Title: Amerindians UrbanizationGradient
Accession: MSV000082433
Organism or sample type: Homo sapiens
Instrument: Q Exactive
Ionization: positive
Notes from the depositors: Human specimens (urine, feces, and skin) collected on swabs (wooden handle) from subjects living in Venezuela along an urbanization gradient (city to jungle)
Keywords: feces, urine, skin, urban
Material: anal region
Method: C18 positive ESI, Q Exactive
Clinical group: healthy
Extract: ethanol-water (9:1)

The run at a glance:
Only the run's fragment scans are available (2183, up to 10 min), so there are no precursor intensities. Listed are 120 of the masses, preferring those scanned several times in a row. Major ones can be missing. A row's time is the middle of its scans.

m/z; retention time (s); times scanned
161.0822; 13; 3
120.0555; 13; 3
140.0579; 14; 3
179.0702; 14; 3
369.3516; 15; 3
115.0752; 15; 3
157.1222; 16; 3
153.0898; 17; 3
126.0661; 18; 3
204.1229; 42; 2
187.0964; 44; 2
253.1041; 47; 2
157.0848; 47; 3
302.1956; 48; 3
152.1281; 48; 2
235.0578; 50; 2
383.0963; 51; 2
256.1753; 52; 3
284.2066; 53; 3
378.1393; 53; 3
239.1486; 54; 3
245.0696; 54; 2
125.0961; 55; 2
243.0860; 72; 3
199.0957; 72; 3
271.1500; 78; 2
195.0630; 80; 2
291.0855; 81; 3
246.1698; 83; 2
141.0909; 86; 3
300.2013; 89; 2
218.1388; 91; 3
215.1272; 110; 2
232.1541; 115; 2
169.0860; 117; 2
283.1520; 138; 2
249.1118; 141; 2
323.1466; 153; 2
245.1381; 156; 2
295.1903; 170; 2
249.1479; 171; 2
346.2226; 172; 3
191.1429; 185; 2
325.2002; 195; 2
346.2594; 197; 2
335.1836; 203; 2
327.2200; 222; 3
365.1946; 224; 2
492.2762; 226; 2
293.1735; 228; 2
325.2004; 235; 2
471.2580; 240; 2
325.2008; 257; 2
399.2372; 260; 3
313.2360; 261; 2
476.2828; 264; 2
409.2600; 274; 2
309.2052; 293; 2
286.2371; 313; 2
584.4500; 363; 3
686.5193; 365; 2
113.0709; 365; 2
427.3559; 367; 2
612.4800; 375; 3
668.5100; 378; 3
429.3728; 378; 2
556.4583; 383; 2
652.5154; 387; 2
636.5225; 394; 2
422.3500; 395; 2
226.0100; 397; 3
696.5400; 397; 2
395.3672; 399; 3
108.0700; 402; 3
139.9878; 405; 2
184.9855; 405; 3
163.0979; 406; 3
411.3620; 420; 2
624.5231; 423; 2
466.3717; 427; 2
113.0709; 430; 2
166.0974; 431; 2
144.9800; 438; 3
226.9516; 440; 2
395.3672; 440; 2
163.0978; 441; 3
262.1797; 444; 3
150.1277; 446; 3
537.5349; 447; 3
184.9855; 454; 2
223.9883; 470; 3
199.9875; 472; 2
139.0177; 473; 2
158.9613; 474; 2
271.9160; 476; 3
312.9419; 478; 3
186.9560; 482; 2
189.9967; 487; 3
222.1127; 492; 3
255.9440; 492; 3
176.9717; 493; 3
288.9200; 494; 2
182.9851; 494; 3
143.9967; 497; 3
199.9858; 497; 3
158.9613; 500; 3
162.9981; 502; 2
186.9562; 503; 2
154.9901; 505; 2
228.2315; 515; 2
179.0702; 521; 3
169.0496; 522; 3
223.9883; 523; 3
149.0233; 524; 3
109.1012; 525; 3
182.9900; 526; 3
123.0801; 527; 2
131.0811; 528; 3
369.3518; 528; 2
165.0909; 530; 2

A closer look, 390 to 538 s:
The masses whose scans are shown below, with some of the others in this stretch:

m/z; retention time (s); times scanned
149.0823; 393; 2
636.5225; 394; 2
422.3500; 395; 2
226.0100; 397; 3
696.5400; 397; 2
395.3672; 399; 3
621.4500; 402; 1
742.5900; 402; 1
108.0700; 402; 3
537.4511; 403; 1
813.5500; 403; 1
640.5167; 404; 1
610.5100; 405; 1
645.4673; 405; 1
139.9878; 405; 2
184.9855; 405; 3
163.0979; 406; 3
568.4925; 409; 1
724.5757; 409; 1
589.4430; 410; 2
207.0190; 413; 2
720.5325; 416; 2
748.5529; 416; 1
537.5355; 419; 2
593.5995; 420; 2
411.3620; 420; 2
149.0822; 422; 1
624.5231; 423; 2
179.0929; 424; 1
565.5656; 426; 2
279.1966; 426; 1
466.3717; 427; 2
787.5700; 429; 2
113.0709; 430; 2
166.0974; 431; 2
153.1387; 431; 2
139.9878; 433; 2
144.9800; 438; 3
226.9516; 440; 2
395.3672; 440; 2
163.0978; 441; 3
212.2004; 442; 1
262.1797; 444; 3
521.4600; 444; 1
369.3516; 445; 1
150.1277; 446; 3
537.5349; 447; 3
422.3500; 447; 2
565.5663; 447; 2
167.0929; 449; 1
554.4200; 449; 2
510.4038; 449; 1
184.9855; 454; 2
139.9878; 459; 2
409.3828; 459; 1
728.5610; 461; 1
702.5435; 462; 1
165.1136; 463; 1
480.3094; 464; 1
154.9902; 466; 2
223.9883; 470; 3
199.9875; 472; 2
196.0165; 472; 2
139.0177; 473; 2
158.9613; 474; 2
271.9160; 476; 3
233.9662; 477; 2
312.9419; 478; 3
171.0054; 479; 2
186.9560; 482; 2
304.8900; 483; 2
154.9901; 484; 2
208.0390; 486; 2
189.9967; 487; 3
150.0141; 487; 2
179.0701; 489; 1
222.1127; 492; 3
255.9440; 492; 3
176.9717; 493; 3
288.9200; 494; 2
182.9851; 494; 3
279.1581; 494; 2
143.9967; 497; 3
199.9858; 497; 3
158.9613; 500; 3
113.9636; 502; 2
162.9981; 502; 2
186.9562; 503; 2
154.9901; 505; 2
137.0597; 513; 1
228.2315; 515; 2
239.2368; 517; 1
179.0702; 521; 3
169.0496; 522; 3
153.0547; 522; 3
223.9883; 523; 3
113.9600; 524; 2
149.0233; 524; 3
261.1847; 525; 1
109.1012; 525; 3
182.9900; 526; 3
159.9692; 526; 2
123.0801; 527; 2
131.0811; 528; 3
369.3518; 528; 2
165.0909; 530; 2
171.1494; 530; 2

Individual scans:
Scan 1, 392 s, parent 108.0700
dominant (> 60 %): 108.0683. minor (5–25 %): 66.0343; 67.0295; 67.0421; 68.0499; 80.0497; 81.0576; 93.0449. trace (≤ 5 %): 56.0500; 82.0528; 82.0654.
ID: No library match. No confident formula. Low-mass fragments fit 93.0449 C5H5N2+, 80.0497 C5H6N+, 68.0499 C4H6N+, 67.0295 C3H3N2+, 66.0343 C4H4N+.

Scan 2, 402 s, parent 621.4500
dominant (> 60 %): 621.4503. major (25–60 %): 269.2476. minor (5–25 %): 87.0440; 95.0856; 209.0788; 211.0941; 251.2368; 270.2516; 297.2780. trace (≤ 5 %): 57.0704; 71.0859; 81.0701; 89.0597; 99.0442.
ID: Tentative composition C38H62NaO5+. This ion alone may not settle the call. Confidence 0.80.

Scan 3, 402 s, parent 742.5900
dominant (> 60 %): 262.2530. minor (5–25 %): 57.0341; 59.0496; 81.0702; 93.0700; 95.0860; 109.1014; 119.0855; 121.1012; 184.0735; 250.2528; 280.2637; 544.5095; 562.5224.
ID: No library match. Tentative formulas, best first: C46H81NO4P+, score 0.13. Low-mass fragments fit 109.1014 C8H13+, 95.0860 C7H11+, 81.0702 C6H9+, 59.0496 C3H7O+, 57.0341 C3H5O+.

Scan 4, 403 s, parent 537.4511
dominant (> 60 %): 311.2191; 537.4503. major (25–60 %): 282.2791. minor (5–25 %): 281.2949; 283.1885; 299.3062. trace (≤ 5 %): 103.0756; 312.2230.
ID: Tentative composition C33H61O5+. This ion alone may not settle the call.

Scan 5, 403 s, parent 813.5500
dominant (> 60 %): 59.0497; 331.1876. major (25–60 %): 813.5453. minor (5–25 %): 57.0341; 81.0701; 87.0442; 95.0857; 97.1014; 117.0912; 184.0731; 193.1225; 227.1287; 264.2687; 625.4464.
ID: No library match. No confident formula. Low-mass fragments fit 97.1014 C7H13+, 87.0442 C4H7O2+, 81.0701 C6H9+, 59.0497 C3H7O+, 57.0341 C3H5O+.

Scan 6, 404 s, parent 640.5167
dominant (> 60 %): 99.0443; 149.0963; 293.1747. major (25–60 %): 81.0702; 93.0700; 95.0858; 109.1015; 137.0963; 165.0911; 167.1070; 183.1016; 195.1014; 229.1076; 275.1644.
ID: Tentative composition C37H70NO7+. A better scan would help confirm this. Confidence 0.68.

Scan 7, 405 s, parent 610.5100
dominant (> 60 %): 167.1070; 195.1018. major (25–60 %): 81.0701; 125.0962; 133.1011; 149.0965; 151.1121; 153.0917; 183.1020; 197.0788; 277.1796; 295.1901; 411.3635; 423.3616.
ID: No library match. No confident formula. Low-mass fragments fit 151.1121 C10H15O+, 149.0965 C10H13O+, 81.0701 C6H9+.

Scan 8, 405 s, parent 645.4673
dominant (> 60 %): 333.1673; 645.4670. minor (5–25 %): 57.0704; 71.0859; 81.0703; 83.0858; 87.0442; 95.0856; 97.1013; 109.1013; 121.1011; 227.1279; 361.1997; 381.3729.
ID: Likely formula C37H66O7 ([M+Na]+, ion C37H66NaO7+). A better scan would help confirm this. Confidence 0.76.

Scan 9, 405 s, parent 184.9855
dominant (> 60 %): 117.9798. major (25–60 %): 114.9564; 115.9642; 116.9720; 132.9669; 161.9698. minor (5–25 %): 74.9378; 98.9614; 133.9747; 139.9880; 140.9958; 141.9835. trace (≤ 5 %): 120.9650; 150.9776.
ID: Likely inorganic or metal-containing ion. Confidence 0.80.

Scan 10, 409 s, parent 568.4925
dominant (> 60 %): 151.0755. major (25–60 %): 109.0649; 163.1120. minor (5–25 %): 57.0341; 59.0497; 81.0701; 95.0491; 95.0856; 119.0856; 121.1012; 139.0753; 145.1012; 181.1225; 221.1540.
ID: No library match. Tentative formulas, best first: C34H66NO5+, score 0.85. The first would be C34H62O5 as [M+NH4]+. If C34H66NO5+: assigned product ions: 163.1120 C11H15O+, 151.0755 C9H11O2+, 109.0649 C7H9O+.

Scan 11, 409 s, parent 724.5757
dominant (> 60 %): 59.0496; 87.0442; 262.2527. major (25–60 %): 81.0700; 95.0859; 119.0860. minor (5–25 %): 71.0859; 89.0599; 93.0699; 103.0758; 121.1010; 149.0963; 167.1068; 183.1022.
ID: Tentatively the lipid HexCer 36:3;O2 (C42H77NO8, [M+H]+). A better scan would help confirm this. Confidence 0.55.

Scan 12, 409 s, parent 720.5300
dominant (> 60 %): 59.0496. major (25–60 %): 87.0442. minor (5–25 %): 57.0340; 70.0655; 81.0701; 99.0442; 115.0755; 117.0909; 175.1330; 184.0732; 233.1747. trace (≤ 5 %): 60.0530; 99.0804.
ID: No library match. No confident formula. Low-mass fragments fit 87.0442 C4H7O2+, 81.0701 C6H9+, 70.0655 C4H8N+, 59.0496 C3H7O+, 57.0340 C3H5O+.

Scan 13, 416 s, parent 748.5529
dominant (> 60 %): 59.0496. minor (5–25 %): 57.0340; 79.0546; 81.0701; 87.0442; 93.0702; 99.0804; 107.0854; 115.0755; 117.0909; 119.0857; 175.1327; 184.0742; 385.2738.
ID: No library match. Tentative formulas, best first: C40H79NO9P+, score 0.13; C40H78NO11+, score 0.13; C47H74NO6+, score 0.12. Low-mass fragments fit 107.0854 C8H11+, 87.0442 C4H7O2+, 81.0701 C6H9+, 59.0496 C3H7O+, 57.0340 C3H5O+.

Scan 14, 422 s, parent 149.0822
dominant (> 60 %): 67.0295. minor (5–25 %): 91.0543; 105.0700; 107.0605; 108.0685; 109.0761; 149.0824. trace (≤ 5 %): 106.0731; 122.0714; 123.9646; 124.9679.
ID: Assigned ions: 109.0761 C6H9N2+, 107.0605 C6H7N2+, 67.0295 C3H3N2+. Ion formula C7H9N4+; adduct and structure open. Confidence 1.00.

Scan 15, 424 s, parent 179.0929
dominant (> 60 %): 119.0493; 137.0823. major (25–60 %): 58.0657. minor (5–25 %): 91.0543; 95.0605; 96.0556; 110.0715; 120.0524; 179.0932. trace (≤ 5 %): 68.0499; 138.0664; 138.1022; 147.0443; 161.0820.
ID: Fragments: 137.0823 C6H9N4+, 58.0657 C3H8N+. Ion formula C8H11N4O+; adduct and structure open. Confidence 0.99.

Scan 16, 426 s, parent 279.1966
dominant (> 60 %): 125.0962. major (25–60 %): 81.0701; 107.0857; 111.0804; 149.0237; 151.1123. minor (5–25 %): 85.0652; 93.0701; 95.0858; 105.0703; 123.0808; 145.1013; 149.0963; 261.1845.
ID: Fragment formulas: 151.1123 C10H15O+, 111.0804 C7H11O+. Ion formula C17H27O3+; adduct and structure open. Confidence 1.00.

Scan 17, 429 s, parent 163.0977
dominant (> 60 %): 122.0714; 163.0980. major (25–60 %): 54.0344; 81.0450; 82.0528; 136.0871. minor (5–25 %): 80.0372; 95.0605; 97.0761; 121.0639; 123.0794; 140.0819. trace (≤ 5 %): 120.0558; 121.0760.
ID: Fragments: 136.0871 C7H10N3+, 122.0714 C6H8N3+, 97.0761 C5H9N2+, 95.0605 C5H7N2+, 81.0450 C4H5N2+, 54.0344 C3H4N+. Ion formula C8H11N4+; adduct and structure open. Confidence 1.00.

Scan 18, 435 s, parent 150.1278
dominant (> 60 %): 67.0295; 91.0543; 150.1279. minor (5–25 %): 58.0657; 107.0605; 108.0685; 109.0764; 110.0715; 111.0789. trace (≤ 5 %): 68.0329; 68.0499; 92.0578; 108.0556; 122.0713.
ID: Assigned ions: 91.0543 C7H7+, 68.0499 C4H6N+, 58.0657 C3H8N+. Ion formula C10H16N+; adduct and structure open. Confidence 1.00. Class: Benzene and substituted derivatives.

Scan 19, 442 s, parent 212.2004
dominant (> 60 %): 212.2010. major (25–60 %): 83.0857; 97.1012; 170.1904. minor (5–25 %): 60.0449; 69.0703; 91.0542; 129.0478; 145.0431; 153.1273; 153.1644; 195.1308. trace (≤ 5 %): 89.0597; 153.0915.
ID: Peaks explained: 170.1904 C11H24N+, 97.1012 C7H13+, 83.0857 C6H11+. Ion formula C13H26NO+; adduct and structure open. Confidence 1.00.

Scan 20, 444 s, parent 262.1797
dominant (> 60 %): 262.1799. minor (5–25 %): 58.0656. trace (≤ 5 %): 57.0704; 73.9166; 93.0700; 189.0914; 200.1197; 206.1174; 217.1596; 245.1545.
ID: Fragment formulas: 189.0914 C12H13O2+, 58.0656 C3H8N+. Ion formula C16H24NO2+; adduct and structure open. Confidence 1.00.

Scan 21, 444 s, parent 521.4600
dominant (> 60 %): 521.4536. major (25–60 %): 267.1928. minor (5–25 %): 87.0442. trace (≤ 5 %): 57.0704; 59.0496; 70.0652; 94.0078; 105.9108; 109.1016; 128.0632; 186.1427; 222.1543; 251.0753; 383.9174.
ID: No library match. No confident formula. Low-mass fragments fit 109.1016 C8H13+, 87.0442 C4H7O2+, 59.0496 C3H7O+, 57.0704 C4H9+.

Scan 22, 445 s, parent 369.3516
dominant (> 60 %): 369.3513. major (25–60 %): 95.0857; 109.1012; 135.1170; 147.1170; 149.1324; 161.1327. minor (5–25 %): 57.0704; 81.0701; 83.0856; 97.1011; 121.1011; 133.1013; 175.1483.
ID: Assigned product ions: 147.1170 C11H15+, 135.1170 C10H15+. Ion formula C27H45+; adduct and structure open. Confidence 1.00. Class: Steroids and steroid derivatives.

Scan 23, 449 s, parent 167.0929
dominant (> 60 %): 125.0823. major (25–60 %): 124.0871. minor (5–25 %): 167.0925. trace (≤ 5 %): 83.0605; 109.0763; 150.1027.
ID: Fragment formulas: 125.0823 C5H9N4+, 124.0871 C6H10N3+. Likely formula C7H10N4O ([M+H]+, ion C7H11N4O+). Confidence 0.95. Class: Organonitrogen compounds.
Possible structures for C7H10N4O [M+H]+ (probability):
- CC(=O)Nc1nc(C)nc(C)n1 (in silico), p=0.06
- CC(=O)Nc1nnc(C)c(C)n1 (in silico), p=0.05
- N-[6-(methylamino)pyrimidin-4-yl]acetamide, CNc1cc(NC(C)=O)ncn1, p=0.04
- not listed, p=0.85

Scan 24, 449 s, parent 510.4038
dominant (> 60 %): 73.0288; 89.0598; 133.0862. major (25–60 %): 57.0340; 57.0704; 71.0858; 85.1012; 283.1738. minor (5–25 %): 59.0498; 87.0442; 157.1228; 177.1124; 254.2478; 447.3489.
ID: Fragment formulas: 89.0598 C4H9O2+, 73.0288 C3H5O2+, 71.0858 C5H11+, 57.0340 C3H5O+. Likely formula C26H52O8 ([M+NH4]+, ion C26H56NO8+). Confidence 0.91.

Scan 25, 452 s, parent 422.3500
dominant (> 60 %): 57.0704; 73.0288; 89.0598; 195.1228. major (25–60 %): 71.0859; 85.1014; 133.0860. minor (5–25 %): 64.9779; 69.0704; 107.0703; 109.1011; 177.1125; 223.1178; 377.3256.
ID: Fragment formulas: 195.1228 C8H19O5+, 73.0288 C3H5O2+, 71.0859 C5H11+, 57.0704 C4H9+. Likely formula C22H44O6 ([M+NH4]+, ion C22H48NO6+). Confidence 0.94. Class: Carboxylic acids and derivatives.
Possible structures for C22H44O6 [M+NH4]+ (probability):
- CCCCCCCCCCCCCOCCOCCOCCOCCOC=O (in silico), p=0.20
- not listed, p=0.80

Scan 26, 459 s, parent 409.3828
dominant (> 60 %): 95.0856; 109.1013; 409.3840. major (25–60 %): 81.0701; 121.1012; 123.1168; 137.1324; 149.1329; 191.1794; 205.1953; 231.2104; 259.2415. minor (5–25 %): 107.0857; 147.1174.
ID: Peaks explained: 205.1953 C15H25+, 149.1329 C11H17+, 137.1324 C10H17+, 109.1013 C8H13+, 95.0856 C7H11+, 81.0701 C6H9+. Ion formula C30H49+; adduct and structure open. Confidence 1.00.

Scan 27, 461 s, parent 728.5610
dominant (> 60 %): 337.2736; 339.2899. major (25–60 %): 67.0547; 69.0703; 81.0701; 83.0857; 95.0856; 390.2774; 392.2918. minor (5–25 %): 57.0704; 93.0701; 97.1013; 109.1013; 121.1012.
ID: Peaks explained: 339.2899 C21H39O3+, 337.2736 C21H37O3+, 95.0856 C7H11+, 81.0701 C6H9+. Ion formula C41H79NO7P+; adduct and structure open. Confidence 1.00. Class: Glycerophospholipids.

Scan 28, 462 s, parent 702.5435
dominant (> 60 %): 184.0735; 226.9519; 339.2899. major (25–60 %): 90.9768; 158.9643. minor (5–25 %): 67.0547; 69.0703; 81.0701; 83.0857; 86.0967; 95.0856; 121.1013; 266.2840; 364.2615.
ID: Fragments: 339.2899 C21H39O3+, 184.0735 C5H15NO4P+. Ion formula C39H77NO7P+; adduct and structure open. Confidence 1.00. Class: Glycerophospholipids.

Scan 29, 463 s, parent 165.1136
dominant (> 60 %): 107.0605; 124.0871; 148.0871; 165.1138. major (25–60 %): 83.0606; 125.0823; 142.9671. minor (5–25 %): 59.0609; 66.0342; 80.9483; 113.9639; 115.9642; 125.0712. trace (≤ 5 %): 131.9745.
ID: Assigned product ions: 148.0871 C8H10N3+, 124.0871 C6H10N3+. Ion formula C8H13N4+; adduct and structure open. Confidence 1.00.

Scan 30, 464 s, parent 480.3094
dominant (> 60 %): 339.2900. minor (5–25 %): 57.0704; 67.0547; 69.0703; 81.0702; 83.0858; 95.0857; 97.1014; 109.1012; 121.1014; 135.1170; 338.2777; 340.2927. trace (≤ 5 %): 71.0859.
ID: Assigned product ions: 339.2900 C21H39O3+, 69.0703 C5H9+. lysophosphatidylethanolamine; LPE 18:1; C23H46NO7P; [M+H]+.

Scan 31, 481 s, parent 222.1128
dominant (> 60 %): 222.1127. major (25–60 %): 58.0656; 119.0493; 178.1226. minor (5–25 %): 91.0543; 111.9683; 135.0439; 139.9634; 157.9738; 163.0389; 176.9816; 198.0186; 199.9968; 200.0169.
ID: Assigned ions: 178.1226 C11H16NO+, 119.0493 C8H7O+, 91.0543 C7H7+, 58.0656 C3H8N+. Ion formula C12H16NO3+; adduct and structure open. Confidence 1.00.
Possible structures for C12H16NO3 [M]+ (probability):
- C[N+](C)(C)CC(=O)c1ccc(C(=O)O)cc1 (in silico), p=0.10
- C[N+](C)(C)C(C(=O)O)C(=O)c1ccccc1 (in silico), p=0.10
- not listed, p=0.80

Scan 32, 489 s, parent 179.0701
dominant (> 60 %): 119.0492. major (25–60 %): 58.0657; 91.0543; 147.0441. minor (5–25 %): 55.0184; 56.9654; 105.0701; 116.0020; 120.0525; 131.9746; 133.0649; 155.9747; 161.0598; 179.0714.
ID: Fragments: 147.0441 C9H7O2+, 119.0492 C8H7O+, 91.0543 C7H7+. Likely formula C10H10O3 ([M+H]+, ion C10H11O3+). Confidence 0.87.

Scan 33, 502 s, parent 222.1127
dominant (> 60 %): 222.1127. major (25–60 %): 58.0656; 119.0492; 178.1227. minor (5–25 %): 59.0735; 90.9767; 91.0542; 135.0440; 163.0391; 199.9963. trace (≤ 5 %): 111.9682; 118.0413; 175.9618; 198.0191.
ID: Fragment formulas: 178.1227 C11H16NO+, 119.0492 C8H7O+. Ion formula C12H16NO3+; adduct and structure open. Confidence 1.00.
Possible structures for C12H16NO3 [M]+ (probability):
- C[N+](C)(C)CC(=O)c1ccc(C(=O)O)cc1 (in silico), p=0.09
- C[N+](C)(C)C(C(=O)O)C(=O)c1ccccc1 (in silico), p=0.07
- not listed, p=0.84

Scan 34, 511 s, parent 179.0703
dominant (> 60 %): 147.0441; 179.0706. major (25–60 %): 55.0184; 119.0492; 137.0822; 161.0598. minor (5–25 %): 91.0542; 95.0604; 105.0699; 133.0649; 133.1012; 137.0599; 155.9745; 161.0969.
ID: Fragment formulas: 161.0598 C10H9O2+, 147.0441 C9H7O2+, 133.0649 C9H9O+, 119.0492 C8H7O+, 105.0699 C8H9+, 55.0184 C3H3O+. C10H10O3, [M+H]+: Coniferyl aldehyde or an isomer (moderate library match). c1(O)ccc(C=CC=O)cc1OC

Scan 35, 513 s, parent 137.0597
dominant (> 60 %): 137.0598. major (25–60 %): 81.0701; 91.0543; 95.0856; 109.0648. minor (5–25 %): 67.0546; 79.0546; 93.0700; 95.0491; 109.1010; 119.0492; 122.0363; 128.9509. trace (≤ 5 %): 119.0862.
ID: Fragment formulas: 91.0543 C7H7+, 81.0701 C6H9+. Ion formula C8H9O2+; adduct and structure open. Possibly formed in the source. Confidence 1.00.

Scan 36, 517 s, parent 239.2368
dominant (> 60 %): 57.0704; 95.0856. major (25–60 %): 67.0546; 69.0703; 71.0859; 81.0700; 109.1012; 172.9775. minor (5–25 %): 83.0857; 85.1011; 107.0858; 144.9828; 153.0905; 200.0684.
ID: Assigned product ions: 95.0856 C7H11+, 81.0700 C6H9+, 57.0704 C4H9+. Ion formula C16H31O+; adduct and structure open. Confidence 1.00. Class: Fatty Acyls.

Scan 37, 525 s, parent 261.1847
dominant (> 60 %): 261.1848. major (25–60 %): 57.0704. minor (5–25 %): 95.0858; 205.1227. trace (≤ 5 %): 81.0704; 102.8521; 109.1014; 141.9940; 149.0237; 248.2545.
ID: Assigned ions: 205.1227 C13H17O2+, 95.0858 C7H11+, 57.0704 C4H9+. Ion formula C17H25O2+; adduct and structure open. Confidence 0.99.
Possible structures for C17H24O2 [M+H]+ (probability):
- 1-(3,5-ditert-butyl-4-hydroxyphenyl)prop-2-en-1-one, C=CC(=O)c1cc(C(C)(C)C)c(O)c(C(C)(C)C)c1, p=0.06
- 6,8-ditert-butyl-3,4-dihydrochromen-2-one, CC(C)(C)c1cc2c(c(C(C)(C)C)c1)OC(=O)CC2, p=0.03
- CC(=O)c1cc(C(C)(C)C)c(C=O)c(C(C)(C)C)c1 (in silico), p=0.03
- not listed, p=0.88

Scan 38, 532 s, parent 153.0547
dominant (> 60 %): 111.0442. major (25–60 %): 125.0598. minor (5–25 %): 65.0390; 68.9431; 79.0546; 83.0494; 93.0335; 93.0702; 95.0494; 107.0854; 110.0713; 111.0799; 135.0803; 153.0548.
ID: Assigned product ions: 125.0598 C7H9O2+, 111.0442 C6H7O2+, 79.0546 C6H7+, 65.0390 C5H5+. Ion formula C8H9O3+; adduct and structure open. Possibly formed in the source. Confidence 1.00.

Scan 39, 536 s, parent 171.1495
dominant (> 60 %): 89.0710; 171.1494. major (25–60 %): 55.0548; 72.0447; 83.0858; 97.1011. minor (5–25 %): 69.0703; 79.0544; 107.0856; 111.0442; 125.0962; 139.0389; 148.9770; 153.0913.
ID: Fragment formulas: 107.0856 C8H11+, 97.1011 C7H13+, 89.0710 C3H9N2O+, 83.0858 C6H11+, 72.0447 C3H6NO+, 55.0548 C4H7+. Likely formula C9H18N2O ([M+H]+, ion C9H19N2O+). Confidence 0.93.
Possible structures for C9H18N2O [M+H]+ (probability):
- 3-Cyclohexyl-1,1-dimethylurea, CN(C)C(=O)NC1CCCCC1, p=0.35
- not listed, p=0.65

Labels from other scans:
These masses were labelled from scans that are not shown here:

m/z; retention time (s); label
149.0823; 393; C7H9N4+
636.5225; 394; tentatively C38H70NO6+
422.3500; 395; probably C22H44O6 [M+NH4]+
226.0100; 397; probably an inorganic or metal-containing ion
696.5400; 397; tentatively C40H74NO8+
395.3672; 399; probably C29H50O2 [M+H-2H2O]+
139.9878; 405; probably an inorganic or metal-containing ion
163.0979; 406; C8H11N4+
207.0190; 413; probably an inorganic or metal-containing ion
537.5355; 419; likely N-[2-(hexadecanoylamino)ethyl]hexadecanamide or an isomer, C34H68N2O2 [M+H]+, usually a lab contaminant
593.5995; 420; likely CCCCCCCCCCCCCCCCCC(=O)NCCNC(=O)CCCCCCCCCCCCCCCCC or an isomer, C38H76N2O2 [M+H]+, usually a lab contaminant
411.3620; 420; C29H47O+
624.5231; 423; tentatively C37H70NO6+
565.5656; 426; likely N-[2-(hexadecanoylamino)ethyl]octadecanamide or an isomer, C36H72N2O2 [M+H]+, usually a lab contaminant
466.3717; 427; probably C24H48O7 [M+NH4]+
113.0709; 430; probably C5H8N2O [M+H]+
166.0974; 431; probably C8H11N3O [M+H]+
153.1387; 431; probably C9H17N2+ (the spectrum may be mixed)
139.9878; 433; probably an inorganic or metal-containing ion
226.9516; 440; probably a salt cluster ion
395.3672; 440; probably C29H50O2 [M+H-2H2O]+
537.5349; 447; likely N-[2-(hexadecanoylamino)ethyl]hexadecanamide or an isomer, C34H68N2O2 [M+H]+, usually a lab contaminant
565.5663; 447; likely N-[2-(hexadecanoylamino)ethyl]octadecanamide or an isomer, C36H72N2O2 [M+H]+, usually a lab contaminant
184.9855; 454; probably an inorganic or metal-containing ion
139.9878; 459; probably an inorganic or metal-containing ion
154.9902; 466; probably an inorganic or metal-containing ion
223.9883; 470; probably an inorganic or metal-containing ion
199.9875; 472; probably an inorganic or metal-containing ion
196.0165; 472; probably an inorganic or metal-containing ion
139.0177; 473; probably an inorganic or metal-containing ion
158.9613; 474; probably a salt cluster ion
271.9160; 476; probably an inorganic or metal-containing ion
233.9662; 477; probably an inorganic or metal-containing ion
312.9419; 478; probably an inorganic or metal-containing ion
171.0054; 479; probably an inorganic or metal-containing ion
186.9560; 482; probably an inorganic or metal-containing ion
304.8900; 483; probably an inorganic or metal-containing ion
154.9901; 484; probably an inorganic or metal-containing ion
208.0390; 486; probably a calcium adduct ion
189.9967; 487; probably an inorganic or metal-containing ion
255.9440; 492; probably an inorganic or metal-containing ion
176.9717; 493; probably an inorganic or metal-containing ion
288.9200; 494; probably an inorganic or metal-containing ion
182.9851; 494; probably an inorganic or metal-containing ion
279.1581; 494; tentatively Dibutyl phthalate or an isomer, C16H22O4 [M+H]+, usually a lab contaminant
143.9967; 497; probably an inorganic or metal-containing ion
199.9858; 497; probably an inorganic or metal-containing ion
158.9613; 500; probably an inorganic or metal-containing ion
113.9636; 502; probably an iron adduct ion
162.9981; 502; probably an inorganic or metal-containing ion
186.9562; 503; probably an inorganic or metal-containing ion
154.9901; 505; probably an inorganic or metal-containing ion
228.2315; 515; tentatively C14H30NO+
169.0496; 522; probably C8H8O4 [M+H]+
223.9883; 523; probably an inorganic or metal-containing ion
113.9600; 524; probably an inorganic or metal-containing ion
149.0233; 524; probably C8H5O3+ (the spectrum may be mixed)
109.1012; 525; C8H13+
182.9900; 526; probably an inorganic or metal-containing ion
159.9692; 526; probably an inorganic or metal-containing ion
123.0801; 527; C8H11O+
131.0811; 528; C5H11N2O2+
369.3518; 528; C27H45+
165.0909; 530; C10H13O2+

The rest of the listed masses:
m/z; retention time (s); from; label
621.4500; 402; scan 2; tentatively C38H62NaO5+
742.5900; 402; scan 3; unlabelled
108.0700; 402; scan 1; unlabelled
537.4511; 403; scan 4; tentatively C33H61O5+
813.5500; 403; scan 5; unlabelled
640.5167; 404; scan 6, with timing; probably [M+NH4]+ of the molecule that gives 645.4673 (C37H66O7)
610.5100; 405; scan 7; unlabelled
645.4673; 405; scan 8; probably C37H66O7 [M+Na]+
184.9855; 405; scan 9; probably an inorganic or metal-containing ion
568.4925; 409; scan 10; unlabelled
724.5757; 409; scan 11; tentatively HexCer 36:3;O2, C42H77NO8 [M+H]+
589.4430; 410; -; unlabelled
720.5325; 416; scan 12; unlabelled
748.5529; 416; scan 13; unlabelled
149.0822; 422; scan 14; C7H9N4+
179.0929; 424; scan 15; C8H11N4O+
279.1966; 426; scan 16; C17H27O3+
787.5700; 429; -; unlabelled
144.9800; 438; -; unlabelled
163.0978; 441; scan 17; C8H11N4+
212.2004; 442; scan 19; C13H26NO+
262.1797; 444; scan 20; C16H24NO2+
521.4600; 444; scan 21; unlabelled
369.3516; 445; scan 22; C27H45+
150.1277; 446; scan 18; C10H16N+
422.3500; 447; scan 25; probably C22H44O6 [M+NH4]+
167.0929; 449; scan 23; probably C7H10N4O [M+H]+
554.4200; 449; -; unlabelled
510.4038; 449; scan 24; probably C26H52O8 [M+NH4]+
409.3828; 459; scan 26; C30H49+
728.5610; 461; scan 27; C41H79NO7P+
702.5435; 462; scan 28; C39H77NO7P+
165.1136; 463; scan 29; C8H13N4+
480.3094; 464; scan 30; LPE 18:1, C23H46NO7P [M+H]+
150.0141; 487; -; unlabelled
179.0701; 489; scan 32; probably C10H10O3 [M+H]+
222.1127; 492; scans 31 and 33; C12H16NO3+
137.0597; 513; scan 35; C8H9O2+
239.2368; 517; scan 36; C16H31O+
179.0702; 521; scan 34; tentatively Coniferyl aldehyde or an isomer, C10H10O3 [M+H]+
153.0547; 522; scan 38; C8H9O3+
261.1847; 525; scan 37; C17H25O2+
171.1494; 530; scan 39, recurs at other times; probably C9H18N2O [M+H]+ (perhaps background, or a peak's tail)

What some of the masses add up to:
- At 405 s, 2 masses probably come from one molecule, C37H66O7: 645.4673 [M+Na]+ and 640.5167 [M+NH4]+.